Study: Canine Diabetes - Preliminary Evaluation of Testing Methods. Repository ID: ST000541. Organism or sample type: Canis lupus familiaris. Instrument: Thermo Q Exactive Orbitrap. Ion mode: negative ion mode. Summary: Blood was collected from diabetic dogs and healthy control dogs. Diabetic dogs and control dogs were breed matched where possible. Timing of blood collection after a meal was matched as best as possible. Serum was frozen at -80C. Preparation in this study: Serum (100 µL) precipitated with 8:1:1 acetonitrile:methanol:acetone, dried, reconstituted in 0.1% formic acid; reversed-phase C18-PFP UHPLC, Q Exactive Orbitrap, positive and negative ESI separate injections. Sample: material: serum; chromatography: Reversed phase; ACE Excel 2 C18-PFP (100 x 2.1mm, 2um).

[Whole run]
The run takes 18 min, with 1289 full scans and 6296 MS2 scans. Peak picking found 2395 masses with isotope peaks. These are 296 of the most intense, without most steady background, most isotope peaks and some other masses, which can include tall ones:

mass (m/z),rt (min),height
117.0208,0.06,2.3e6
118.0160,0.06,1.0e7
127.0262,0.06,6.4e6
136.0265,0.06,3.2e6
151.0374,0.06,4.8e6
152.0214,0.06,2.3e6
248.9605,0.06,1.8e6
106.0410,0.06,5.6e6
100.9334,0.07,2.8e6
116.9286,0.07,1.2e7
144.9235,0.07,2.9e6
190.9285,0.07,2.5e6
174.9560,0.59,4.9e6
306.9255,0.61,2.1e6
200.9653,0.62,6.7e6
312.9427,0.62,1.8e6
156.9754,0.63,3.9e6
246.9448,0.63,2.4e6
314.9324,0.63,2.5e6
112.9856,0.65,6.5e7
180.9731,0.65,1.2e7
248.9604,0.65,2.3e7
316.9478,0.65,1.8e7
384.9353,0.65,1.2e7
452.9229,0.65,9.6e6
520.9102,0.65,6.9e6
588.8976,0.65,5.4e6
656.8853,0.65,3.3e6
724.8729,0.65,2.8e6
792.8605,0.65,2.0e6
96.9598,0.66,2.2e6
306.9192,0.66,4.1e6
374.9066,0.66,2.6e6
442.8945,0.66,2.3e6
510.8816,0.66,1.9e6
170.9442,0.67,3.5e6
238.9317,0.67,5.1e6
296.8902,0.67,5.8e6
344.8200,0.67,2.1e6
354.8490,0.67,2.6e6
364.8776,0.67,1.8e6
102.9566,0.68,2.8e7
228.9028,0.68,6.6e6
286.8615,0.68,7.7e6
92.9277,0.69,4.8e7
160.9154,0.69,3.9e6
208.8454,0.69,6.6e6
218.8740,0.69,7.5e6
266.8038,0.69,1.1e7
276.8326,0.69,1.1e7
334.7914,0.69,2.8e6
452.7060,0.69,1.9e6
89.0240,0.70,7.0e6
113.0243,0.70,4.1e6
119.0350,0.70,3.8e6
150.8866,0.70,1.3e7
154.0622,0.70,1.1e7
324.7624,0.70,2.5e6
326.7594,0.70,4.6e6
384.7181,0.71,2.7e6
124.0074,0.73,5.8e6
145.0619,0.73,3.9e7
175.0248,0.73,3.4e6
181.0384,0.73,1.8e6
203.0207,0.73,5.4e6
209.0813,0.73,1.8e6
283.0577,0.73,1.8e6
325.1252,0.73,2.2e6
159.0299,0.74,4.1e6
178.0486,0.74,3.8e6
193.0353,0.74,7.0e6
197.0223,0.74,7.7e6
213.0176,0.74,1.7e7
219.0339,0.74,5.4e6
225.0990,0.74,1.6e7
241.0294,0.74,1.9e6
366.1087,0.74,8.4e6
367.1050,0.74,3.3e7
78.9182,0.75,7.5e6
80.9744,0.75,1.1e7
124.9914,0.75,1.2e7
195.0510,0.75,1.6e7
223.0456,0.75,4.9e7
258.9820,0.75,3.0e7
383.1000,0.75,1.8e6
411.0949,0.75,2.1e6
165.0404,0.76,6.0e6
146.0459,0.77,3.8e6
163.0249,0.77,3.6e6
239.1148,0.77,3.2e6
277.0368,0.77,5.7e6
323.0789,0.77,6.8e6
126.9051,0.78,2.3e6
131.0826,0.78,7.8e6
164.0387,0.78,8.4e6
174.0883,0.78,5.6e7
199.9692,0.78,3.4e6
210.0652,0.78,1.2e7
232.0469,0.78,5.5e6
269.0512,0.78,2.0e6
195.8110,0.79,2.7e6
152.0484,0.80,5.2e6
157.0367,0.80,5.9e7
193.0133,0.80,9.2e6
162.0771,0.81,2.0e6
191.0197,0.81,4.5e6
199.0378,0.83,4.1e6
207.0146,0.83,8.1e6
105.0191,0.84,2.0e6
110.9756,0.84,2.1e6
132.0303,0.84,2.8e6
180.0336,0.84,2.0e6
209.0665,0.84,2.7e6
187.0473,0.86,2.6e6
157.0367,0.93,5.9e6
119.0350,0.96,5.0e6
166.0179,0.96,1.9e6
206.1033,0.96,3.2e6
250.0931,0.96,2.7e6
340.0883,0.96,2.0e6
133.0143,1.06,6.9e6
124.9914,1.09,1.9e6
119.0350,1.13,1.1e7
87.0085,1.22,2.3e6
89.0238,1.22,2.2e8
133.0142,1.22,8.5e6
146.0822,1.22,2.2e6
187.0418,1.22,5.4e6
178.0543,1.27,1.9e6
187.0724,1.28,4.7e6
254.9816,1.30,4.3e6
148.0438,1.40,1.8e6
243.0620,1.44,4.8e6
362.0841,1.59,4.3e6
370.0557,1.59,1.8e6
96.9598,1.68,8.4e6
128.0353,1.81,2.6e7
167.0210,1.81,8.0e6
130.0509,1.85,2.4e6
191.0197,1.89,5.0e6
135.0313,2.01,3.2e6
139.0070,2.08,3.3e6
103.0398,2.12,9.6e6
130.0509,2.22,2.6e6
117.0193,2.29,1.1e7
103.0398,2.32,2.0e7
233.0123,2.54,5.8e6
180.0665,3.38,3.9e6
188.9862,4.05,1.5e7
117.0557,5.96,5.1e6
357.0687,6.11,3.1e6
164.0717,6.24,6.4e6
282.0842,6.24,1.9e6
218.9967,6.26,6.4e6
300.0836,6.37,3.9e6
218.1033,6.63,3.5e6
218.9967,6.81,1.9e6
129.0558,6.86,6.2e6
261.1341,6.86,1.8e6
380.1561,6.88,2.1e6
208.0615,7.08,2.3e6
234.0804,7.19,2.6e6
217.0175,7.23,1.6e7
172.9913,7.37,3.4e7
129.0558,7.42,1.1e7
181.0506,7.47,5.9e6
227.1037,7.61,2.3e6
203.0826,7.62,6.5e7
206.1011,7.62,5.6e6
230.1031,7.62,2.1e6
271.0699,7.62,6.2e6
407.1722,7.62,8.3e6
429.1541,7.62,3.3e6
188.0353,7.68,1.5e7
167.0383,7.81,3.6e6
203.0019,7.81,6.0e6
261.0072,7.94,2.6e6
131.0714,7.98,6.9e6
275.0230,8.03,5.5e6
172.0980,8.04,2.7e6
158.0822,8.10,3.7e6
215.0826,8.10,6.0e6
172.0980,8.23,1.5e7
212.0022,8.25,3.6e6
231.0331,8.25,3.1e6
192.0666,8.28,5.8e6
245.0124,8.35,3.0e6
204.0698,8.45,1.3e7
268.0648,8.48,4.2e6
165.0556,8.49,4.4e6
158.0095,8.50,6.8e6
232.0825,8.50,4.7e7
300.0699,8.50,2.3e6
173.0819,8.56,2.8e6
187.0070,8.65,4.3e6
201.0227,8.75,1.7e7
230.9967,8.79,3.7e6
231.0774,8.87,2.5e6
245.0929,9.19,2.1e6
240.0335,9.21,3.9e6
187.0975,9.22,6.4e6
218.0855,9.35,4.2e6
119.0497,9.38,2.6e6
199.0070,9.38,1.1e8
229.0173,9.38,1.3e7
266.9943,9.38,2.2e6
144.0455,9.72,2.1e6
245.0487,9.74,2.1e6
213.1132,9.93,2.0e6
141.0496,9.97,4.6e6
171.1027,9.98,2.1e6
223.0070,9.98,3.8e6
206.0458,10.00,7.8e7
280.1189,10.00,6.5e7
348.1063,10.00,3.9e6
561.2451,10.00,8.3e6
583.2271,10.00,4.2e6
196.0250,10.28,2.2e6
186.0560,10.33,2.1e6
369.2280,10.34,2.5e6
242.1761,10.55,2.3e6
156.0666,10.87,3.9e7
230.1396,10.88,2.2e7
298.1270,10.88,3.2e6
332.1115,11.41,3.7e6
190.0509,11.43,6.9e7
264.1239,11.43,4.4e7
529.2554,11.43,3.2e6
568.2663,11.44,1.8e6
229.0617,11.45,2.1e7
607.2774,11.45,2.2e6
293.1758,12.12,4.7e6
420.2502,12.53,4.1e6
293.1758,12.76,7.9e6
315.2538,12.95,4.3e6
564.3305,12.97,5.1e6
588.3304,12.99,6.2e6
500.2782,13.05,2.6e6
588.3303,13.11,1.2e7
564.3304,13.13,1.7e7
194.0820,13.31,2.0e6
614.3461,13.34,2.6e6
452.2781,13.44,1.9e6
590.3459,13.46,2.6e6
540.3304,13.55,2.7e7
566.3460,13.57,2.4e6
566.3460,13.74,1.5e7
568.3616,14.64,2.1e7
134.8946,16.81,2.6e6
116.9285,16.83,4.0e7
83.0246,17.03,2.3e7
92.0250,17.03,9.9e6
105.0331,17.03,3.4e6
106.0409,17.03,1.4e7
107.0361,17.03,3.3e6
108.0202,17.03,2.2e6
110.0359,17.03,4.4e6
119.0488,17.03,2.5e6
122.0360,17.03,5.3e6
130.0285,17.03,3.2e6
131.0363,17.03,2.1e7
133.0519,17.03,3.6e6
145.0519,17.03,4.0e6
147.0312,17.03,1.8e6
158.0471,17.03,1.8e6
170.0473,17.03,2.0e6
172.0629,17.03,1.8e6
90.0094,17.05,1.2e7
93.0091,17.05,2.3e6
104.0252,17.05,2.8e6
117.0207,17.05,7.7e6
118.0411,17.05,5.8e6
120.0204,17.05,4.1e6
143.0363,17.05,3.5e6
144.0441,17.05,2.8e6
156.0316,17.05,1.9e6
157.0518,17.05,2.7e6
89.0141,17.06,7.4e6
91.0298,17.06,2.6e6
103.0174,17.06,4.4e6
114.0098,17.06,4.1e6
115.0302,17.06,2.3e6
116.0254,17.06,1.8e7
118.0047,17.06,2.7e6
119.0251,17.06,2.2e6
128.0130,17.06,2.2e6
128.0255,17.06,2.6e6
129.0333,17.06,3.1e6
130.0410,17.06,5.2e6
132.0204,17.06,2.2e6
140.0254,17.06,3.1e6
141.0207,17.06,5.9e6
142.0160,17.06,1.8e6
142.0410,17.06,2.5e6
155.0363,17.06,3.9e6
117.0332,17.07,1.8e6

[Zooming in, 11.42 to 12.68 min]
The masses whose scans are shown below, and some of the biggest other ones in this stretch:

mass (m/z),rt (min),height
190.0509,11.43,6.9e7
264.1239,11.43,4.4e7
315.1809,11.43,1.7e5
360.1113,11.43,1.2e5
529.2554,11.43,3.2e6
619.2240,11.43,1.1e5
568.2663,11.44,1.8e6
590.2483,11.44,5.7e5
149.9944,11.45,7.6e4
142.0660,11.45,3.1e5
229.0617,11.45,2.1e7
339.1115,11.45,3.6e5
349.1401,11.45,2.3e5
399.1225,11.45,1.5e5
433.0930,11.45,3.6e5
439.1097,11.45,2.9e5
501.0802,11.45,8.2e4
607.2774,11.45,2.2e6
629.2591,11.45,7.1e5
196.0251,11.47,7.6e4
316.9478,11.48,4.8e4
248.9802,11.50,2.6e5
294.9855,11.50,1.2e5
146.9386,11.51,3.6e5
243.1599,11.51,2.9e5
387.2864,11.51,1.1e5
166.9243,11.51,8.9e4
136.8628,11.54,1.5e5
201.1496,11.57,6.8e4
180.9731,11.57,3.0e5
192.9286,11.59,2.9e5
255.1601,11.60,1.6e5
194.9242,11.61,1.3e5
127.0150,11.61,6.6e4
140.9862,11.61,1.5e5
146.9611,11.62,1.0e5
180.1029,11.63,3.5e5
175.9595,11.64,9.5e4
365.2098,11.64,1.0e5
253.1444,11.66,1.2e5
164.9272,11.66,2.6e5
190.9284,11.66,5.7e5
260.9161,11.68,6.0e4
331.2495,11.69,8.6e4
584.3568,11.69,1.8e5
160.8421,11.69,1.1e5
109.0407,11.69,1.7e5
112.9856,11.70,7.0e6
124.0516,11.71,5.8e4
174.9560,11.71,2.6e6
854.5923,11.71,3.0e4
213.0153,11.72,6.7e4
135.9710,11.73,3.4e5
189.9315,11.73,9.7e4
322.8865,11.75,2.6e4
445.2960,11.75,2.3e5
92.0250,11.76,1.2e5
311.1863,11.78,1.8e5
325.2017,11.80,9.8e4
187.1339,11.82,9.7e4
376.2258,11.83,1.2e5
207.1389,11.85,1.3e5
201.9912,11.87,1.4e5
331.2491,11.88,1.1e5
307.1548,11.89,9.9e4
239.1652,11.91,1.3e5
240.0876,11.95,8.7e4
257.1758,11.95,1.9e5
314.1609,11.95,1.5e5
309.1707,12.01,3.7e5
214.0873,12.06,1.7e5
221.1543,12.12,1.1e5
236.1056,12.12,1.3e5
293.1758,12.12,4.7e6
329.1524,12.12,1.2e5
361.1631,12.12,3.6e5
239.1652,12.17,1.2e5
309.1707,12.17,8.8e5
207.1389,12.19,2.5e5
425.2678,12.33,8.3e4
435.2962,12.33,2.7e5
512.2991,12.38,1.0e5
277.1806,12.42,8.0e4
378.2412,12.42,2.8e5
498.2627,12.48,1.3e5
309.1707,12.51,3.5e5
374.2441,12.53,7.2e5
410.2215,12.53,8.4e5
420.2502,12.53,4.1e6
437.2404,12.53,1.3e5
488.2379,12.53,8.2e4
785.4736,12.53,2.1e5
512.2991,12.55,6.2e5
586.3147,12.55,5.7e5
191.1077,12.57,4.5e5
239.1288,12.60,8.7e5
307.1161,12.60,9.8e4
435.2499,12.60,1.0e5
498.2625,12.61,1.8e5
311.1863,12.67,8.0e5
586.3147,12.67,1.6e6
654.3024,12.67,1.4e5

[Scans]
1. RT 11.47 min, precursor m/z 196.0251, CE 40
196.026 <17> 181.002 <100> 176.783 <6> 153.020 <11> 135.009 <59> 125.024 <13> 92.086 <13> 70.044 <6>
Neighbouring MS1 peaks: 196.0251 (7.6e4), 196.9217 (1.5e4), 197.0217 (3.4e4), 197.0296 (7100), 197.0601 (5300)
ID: Likely formula C8H7NO5 ([M-H]-, ion C8H6NO5-). Estimated probability 0.99.
Structure candidates for C8H7NO5 [M-H]-, most likely first: 0.57 5-Nitrovanillin, COc1cc(C=O)cc([N+](=O)[O-])c1O | 0.43 none of these
Peaks: 125.024 C6H5O3- (loss of C2HNO2) | 153.020 C7H5O4- (loss of HNCO) | 196.026 C8H6NO5- (precursor)

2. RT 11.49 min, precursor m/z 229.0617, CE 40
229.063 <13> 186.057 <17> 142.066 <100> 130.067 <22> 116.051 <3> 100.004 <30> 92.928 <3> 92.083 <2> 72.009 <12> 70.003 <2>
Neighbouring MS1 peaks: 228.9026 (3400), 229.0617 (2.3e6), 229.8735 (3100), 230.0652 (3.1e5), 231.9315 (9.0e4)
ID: The ion is C12H9N2O3-. Estimated probability 1.00. Likely class: Indoles and derivatives.
Peaks: 72.009 C2H2NO2- | 100.004 C3H2NO3- | 130.067 C9H8N- (loss of C3HNO3) | 142.066 C10H8N- (loss of C2HNO3) | 229.063 C12H9N2O3- (precursor)

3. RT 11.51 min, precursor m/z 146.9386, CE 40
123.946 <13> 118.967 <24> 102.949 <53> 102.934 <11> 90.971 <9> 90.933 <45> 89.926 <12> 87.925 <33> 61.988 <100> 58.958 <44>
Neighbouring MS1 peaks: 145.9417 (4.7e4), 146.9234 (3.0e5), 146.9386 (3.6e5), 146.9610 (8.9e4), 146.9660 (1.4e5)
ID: Reads as inorganic or metal-containing ion. Estimated probability 0.80. The spectrum may be mixed.

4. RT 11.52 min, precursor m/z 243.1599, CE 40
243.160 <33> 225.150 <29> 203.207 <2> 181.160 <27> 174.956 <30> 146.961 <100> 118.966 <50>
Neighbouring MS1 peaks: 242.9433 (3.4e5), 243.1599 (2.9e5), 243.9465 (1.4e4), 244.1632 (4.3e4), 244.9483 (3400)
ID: [M-H]- of C13H24O4; probably Brassylic acid, O=C(O)CCCCCCCCCCCC(=O)O or a near isomer. Much of the strong signal is not assigned to this ion. The spectrum may be mixed.

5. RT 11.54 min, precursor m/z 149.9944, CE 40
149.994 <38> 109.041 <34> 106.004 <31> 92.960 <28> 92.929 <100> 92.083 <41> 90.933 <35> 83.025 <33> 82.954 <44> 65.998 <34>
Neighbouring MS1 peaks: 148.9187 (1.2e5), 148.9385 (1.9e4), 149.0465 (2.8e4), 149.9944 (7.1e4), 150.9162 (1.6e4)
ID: Reads as inorganic or metal-containing ion. A better scan would help confirm this. Estimated probability 0.78.

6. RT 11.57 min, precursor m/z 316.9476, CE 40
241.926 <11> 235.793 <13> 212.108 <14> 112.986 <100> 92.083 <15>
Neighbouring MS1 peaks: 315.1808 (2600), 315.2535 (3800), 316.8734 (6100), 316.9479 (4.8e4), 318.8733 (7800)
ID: Reads as inorganic or metal-containing ion. Estimated probability 0.65.

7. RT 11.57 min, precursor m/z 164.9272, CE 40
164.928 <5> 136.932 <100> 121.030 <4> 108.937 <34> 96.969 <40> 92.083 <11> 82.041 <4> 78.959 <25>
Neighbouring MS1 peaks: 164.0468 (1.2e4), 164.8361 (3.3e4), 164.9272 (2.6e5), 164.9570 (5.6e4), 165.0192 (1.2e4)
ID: Reads as inorganic or metal-containing ion. Estimated probability 0.80.

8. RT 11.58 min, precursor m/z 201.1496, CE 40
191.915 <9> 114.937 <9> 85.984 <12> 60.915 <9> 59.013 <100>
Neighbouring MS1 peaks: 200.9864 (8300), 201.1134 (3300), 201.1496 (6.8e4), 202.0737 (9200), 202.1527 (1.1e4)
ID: Likely formula C11H22O3 ([M-H]-, ion C11H21O3-). A better scan would help confirm this. Estimated probability 0.81.
Peaks: 59.013 C2H3O2-

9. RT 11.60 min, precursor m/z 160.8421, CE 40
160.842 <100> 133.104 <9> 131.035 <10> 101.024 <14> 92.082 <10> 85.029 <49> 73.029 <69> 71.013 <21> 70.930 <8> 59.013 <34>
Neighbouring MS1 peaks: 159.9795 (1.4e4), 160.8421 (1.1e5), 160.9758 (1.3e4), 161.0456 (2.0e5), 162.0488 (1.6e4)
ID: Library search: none. Formula: undetermined. The spectrum may be mixed.

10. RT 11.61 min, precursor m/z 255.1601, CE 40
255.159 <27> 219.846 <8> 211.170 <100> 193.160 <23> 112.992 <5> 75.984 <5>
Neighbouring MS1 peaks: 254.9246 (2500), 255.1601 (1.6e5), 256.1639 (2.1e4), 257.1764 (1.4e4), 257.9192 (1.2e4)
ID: Likely formula C14H24O4 ([M-H]-, ion C14H23O4-). Estimated probability 0.99.
Peaks: 193.160 C13H21O- (loss of CH2O3) | 211.170 C13H23O2- (loss of CO2) | 255.159 C14H23O4- (precursor)

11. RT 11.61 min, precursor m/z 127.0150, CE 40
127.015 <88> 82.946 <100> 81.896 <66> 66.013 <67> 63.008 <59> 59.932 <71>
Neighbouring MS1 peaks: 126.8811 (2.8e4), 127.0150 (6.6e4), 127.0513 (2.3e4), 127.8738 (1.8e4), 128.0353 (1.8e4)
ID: Best ion formula, uncertain: C4H3N2O3-. The spectrum may be mixed.

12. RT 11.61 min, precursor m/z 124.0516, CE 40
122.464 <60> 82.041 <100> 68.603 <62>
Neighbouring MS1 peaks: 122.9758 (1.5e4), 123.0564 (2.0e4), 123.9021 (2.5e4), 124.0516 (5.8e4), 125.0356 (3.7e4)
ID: Best ion formula, uncertain: C5H6N3O-. A better scan would help confirm this.

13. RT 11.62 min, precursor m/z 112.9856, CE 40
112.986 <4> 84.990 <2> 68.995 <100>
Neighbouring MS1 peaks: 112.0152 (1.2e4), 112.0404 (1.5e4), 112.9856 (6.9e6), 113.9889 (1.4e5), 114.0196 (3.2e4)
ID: Likely Trifluoroacetic acid, O=C(O)C(F)(F)F (C2HF3O2, [M-H]-). Estimated probability 0.81. Likely class: Carboxylic acids and derivatives.
Structure candidates for C2HF3O2 [M-H]-, most likely first: 0.81 Trifluoroacetic acid, O=C(O)C(F)(F)F | 0.19 none of these
Peaks: 68.995 CF3- (loss of CO2) | 112.986 C2F3O2- (precursor)

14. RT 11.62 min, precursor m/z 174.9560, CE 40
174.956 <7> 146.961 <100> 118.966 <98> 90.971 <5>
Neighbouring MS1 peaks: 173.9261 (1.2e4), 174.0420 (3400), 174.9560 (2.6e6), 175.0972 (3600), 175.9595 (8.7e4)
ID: Likely calcium adduct ion: CaC3H3O6-. Estimated probability 0.89.

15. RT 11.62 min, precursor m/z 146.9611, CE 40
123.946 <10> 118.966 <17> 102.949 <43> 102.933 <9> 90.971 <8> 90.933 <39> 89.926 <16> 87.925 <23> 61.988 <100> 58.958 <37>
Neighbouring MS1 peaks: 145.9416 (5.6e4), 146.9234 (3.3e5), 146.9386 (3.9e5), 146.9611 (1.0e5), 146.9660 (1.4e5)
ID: Reads as inorganic or metal-containing ion. Estimated probability 0.80. The spectrum may be mixed.

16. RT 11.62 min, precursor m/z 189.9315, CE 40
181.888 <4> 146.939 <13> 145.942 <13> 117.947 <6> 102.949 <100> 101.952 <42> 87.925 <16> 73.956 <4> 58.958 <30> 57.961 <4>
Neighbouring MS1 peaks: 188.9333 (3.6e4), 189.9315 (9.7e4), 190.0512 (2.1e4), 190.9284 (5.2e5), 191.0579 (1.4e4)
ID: Reads as inorganic or metal-containing ion. Estimated probability 0.80.

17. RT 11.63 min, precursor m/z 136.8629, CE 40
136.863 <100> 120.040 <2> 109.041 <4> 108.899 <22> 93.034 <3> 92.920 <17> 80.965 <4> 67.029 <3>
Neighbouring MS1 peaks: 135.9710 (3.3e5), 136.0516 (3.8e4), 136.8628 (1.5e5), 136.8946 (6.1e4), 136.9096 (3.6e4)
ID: Reads as inorganic or metal-containing ion. Estimated probability 0.80.

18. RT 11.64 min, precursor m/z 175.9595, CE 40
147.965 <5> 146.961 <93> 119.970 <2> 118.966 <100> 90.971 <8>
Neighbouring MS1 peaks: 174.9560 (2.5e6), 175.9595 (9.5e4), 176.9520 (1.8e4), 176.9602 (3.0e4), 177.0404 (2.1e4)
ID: Reads as inorganic or metal-containing ion. Estimated probability 0.80.

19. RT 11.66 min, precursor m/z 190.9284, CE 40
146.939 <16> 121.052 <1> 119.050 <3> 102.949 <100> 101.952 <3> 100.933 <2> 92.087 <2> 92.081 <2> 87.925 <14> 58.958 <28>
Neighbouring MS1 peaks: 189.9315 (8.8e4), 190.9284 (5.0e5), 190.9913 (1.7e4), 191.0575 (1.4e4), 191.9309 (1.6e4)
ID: Reads as inorganic or metal-containing ion. Estimated probability 0.80.

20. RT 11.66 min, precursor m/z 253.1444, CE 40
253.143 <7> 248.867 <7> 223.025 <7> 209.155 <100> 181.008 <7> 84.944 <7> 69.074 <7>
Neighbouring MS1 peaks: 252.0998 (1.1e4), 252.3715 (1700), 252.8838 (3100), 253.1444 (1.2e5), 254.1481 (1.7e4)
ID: Likely formula C14H22O4 ([M-H]-, ion C14H21O4-). Estimated probability 0.96.
Structure candidates for C14H22O4 [M-H]-, most likely first: 0.35 C=C1C(=O)OC(CCCCCCCC)C1C(=O)O | 0.65 none of these
Peaks: 209.155 C13H21O2- (loss of CO2) | 253.143 C14H21O4- (precursor)

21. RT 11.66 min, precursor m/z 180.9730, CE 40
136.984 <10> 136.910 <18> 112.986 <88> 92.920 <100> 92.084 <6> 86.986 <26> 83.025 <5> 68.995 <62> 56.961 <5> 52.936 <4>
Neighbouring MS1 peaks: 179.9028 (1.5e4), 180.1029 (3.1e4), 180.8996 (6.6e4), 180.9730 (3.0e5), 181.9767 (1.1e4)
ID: The ion is C3HF3NaO4-. Another ion of the same compound would help confirm this. Estimated probability 0.93.
Peaks: 68.995 CF3- | 86.986 CHFNaO2- (loss of C2F2O2) | 112.986 C2F3O2- (loss of CHNaO2) | 136.984 C2HF3NaO2- (loss of CO2)

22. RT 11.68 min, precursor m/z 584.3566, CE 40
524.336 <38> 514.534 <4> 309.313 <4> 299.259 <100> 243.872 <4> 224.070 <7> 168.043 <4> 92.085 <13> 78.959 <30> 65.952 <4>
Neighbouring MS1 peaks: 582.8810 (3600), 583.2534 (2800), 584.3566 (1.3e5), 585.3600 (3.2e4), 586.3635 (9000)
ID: The ion is C27H55NO10P-. Estimated probability 0.98.
Peaks: 78.959 O3P- | 168.043 C4H11NO4P- | 224.070 C7H15NO5P- | 299.259 C18H35O3- | 524.336 C25H51NO8P- (loss of C2H4O2)

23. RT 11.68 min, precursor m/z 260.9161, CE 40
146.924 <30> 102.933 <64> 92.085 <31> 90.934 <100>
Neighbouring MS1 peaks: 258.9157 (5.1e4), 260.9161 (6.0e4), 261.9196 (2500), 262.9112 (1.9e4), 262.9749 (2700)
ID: Reads as inorganic or metal-containing ion. Estimated probability 0.80.

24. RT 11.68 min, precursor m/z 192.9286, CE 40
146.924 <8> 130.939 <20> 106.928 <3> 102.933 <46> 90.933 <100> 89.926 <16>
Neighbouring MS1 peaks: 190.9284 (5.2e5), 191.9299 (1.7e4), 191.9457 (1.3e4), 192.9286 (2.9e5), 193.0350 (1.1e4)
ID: Reads as inorganic or metal-containing ion. Estimated probability 0.80.

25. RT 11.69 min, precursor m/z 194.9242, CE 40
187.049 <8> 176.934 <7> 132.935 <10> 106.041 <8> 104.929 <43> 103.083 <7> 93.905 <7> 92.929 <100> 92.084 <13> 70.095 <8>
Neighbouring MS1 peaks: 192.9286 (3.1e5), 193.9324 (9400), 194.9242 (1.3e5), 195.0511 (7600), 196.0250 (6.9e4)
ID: Reads as inorganic or metal-containing ion. Estimated probability 0.80.

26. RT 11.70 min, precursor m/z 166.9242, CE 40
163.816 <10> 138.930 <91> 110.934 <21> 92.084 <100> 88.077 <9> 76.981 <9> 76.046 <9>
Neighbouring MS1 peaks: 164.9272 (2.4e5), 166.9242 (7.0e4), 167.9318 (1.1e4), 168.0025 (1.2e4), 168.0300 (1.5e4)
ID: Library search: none. Formula: undetermined. Neutral losses: CO to 138.930.

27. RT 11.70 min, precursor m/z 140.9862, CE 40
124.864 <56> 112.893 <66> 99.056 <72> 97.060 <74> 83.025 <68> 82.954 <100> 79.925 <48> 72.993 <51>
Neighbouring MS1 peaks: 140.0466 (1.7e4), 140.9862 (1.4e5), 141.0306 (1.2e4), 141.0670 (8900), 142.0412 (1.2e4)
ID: Reads as inorganic or metal-containing ion. A better scan would help confirm this. Estimated probability 0.78.

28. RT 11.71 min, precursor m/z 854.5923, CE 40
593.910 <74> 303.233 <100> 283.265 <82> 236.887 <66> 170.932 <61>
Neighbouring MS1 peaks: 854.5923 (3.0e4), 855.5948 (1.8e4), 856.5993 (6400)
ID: Best ion formula, uncertain: C47H85NO10P-. A better scan would help confirm this.

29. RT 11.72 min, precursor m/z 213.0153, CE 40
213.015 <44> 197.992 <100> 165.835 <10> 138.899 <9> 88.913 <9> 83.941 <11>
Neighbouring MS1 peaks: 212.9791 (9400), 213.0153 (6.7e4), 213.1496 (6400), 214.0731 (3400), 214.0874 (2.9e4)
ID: Likely formula C7H6N2O6 ([M-H]-, ion C7H5N2O6-). Estimated probability 0.73.
Structure candidates for C7H6N2O6 [M-H]-, most likely first: 0.06 2-Methoxy-4,6-dinitrophenol, COc1cc([N+](=O)[O-])cc([N+](=O)[O-])c1O | 0.04 COc1cc([N+](=O)[O-])c(O)cc1[N+](=O)[O-] (in silico) | 0.90 none of these

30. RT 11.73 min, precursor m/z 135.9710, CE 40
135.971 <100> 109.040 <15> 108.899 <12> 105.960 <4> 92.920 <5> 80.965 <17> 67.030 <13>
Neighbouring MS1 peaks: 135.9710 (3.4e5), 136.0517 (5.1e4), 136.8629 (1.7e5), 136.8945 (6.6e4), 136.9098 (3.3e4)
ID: Likely formula C2H3NO4S ([M-H]-, ion C2H2NO4S-).

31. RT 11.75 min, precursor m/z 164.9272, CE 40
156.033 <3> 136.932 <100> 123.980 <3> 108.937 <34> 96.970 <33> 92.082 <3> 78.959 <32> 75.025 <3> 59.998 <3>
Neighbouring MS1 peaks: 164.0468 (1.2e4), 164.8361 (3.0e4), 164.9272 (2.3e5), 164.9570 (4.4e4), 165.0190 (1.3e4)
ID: Reads as inorganic or metal-containing ion. Estimated probability 0.80.

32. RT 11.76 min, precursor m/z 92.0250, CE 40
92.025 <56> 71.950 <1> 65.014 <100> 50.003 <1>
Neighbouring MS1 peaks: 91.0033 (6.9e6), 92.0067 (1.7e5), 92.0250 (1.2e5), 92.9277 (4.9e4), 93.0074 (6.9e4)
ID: Likely formula C4H3N3 ([M-H]-, ion C4H2N3-). A better scan would help confirm this. Estimated probability 0.88. The spectrum may be mixed.
Structure candidates for C4H3N3 [M-H]-, most likely first: 0.15 2-(aminomethylidene)propanedinitrile, N#CC(C#N)=CN | 0.85 none of these
Peaks: 65.014 C3HN2- (loss of HCN) | 92.025 C4H2N3- (precursor)

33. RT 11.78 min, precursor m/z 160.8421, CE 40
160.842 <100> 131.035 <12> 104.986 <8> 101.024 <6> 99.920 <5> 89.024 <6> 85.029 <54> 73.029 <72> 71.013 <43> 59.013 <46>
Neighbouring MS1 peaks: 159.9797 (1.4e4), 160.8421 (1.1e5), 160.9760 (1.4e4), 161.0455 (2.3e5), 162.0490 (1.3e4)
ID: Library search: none. Formula: undetermined. The spectrum may be mixed.

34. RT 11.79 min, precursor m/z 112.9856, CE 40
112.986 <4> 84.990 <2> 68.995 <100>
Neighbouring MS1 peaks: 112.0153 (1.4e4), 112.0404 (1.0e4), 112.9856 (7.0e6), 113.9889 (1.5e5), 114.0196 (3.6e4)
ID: Likely Trifluoroacetic acid, O=C(O)C(F)(F)F (C2HF3O2, [M-H]-). Estimated probability 0.81.
Structure candidates for C2HF3O2 [M-H]-, most likely first: 0.81 Trifluoroacetic acid, O=C(O)C(F)(F)F | 0.19 none of these
Peaks: 68.995 CF3- (loss of CO2) | 112.986 C2F3O2- (precursor)

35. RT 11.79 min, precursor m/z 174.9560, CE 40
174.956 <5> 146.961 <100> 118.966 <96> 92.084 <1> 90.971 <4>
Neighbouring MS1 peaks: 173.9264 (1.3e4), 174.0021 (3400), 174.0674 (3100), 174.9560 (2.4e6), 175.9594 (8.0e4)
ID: Likely calcium adduct ion: CaC3H3O6-. Estimated probability 0.89.

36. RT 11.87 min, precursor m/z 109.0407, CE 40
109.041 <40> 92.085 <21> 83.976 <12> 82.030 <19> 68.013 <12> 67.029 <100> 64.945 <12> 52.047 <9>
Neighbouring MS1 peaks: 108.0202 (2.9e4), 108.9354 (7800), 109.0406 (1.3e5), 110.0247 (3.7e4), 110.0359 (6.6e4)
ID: Likely formula C5H6N2O ([M-H]-, ion C5H5N2O-). A better scan would help confirm this. Estimated probability 0.91.
Structure candidates for C5H6N2O [M-H]-, most likely first: 0.27 1-Acetylimidazole, CC(=O)n1ccnc1 | 0.73 none of these
Peaks: 67.029 C3H3N2- (loss of C2H2O) | 68.013 C3H2NO- (loss of C2H3N) | 82.030 C4H4NO- (loss of HCN) | 109.041 C5H5N2O- (precursor)

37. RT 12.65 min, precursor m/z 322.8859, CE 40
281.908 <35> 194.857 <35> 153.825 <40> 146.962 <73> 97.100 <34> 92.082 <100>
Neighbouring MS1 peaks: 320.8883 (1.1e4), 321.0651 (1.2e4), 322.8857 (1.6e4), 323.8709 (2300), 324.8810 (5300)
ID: Reads as inorganic or metal-containing ion. Estimated probability 0.65.

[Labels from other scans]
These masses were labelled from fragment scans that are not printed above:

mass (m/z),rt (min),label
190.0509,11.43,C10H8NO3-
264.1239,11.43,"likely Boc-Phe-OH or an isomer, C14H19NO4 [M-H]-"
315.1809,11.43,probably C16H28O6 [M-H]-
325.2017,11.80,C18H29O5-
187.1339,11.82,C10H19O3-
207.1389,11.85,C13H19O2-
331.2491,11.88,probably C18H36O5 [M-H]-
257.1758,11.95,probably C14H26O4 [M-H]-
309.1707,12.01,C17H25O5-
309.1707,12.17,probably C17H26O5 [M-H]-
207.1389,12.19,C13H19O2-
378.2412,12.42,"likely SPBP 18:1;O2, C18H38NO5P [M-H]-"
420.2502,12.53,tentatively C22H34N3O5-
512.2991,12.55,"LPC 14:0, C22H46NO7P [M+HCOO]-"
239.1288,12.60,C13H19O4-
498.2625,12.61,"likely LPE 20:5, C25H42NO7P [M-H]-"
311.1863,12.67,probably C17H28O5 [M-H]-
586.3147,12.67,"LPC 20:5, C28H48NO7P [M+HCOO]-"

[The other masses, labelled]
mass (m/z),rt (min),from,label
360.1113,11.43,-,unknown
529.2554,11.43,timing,probably [2M-H]- of the molecule that gives 264.1239 (likely Boc-Phe-OH or an isomer)
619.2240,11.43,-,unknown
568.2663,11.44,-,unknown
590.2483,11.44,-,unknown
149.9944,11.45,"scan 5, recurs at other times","probably an inorganic or metal-containing ion (perhaps background, or a peak's tail)"
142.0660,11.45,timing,probably an in-source fragment of the molecule that gives 229.0617 (C12H9N2O3-)
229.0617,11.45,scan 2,C12H9N2O3-
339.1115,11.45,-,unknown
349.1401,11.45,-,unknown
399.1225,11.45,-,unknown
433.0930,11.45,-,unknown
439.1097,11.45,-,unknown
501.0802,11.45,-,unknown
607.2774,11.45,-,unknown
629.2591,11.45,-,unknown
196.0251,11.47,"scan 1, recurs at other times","probably C8H7NO5 [M-H]- (perhaps background, or a peak's tail)"
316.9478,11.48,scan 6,probably an inorganic or metal-containing ion
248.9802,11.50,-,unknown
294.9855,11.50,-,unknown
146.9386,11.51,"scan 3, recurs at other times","probably an inorganic or metal-containing ion (perhaps background, or a peak's tail)"
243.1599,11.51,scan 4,"likely Brassylic acid or an isomer, C13H24O4 [M-H]- (the spectrum may be mixed), usually a lab contaminant"
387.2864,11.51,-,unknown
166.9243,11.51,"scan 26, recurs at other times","unknown (perhaps background, or a peak's tail)"
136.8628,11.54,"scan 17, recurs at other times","probably an inorganic or metal-containing ion (perhaps background, or a peak's tail)"
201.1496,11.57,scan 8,probably C11H22O3 [M-H]-
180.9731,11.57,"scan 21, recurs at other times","probably C3HF3NaO4- (perhaps background, or a peak's tail)"
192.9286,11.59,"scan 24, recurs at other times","probably an inorganic or metal-containing ion (perhaps background, or a peak's tail)"
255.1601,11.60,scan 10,probably C14H24O4 [M-H]-
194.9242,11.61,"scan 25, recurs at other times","probably an inorganic or metal-containing ion (perhaps background, or a peak's tail)"
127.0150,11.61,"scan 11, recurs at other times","tentatively C4H3N2O3- (the spectrum may be mixed) (perhaps background, or a peak's tail)"
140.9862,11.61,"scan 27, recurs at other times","probably an inorganic or metal-containing ion (perhaps background, or a peak's tail)"
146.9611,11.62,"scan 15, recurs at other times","probably an inorganic or metal-containing ion (perhaps background, or a peak's tail)"
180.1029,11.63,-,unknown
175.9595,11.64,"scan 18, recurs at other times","probably an inorganic or metal-containing ion (perhaps background, or a peak's tail)"
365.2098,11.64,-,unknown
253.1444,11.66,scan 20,probably C14H22O4 [M-H]-
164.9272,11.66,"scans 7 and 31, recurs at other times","probably an inorganic or metal-containing ion (perhaps background, or a peak's tail)"
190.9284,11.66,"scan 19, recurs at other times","probably an inorganic or metal-containing ion (perhaps background, or a peak's tail)"
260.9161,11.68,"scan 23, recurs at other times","probably an inorganic or metal-containing ion (perhaps background, or a peak's tail)"
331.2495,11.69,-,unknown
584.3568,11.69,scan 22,C27H55NO10P-
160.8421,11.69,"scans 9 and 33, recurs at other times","unknown (perhaps background, or a peak's tail)"
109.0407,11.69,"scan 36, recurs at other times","probably C5H6N2O [M-H]- (perhaps background, or a peak's tail)"
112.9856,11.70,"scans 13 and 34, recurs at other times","likely Trifluoroacetic acid, C2HF3O2 [M-H]-, usually a lab contaminant (perhaps background, or a peak's tail)"
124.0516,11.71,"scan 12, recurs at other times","tentatively C5H6N3O- (perhaps background, or a peak's tail)"
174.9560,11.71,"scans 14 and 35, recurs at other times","probably a calcium adduct ion (perhaps background, or a peak's tail)"
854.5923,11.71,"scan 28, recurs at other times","tentatively C47H85NO10P- (perhaps background, or a peak's tail)"
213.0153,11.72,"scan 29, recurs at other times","probably C7H6N2O6 [M-H]- (perhaps background, or a peak's tail)"
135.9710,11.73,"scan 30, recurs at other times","probably C2H3NO4S [M-H]- (perhaps background, or a peak's tail)"
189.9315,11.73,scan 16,probably an inorganic or metal-containing ion
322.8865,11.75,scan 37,probably an inorganic or metal-containing ion
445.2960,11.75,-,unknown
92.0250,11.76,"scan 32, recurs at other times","probably C4H3N3 [M-H]- (the spectrum may be mixed) (perhaps background, or a peak's tail)"
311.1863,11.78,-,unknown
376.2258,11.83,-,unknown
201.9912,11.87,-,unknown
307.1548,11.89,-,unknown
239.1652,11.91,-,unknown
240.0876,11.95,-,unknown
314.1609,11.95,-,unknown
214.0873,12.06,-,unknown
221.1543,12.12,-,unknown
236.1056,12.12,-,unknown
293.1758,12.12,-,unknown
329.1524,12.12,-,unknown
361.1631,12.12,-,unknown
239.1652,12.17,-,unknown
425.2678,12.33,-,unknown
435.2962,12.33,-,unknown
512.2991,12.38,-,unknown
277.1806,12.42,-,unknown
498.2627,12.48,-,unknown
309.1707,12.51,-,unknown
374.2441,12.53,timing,probably [M-H]- of the molecule that gives 420.2502 (tentatively C21H33N3O3)
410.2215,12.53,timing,probably [M+Cl]- of the molecule that gives 420.2502 (tentatively C21H33N3O3)
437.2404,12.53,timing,probably [M+NO3]- of the molecule that gives 420.2502 (tentatively C21H33N3O3)
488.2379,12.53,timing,probably [M+HCOO+HCOONa]- of the molecule that gives 420.2502 (tentatively C21H33N3O3)
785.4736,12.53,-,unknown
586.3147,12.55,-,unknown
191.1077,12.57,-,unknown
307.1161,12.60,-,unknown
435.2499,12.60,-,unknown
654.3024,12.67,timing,probably [M+HCOO+HCOONa]- of the molecule that gives 586.3147 (LPC 20:5)

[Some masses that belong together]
- At 11.43 min, 2 masses probably come from one molecule, likely Boc-Phe-OH or an isomer (C14H19NO4): 264.1239 [M-H]- and 529.2554 [2M-H]-.
- At 12.53 min, 5 masses probably come from one molecule, C21H33N3O3: 420.2502 [M+HCOO]-, 374.2441 [M-H]-, 410.2215 [M+Cl]-, 437.2404 [M+NO3]- and 488.2379 [M+HCOO+HCOONa]-.
- At 12.67 min, 2 masses probably come from one molecule, LPC 20:5 (C28H48NO7P): 586.3147 [M+HCOO]- and 654.3024 [M+HCOO+HCOONa]-.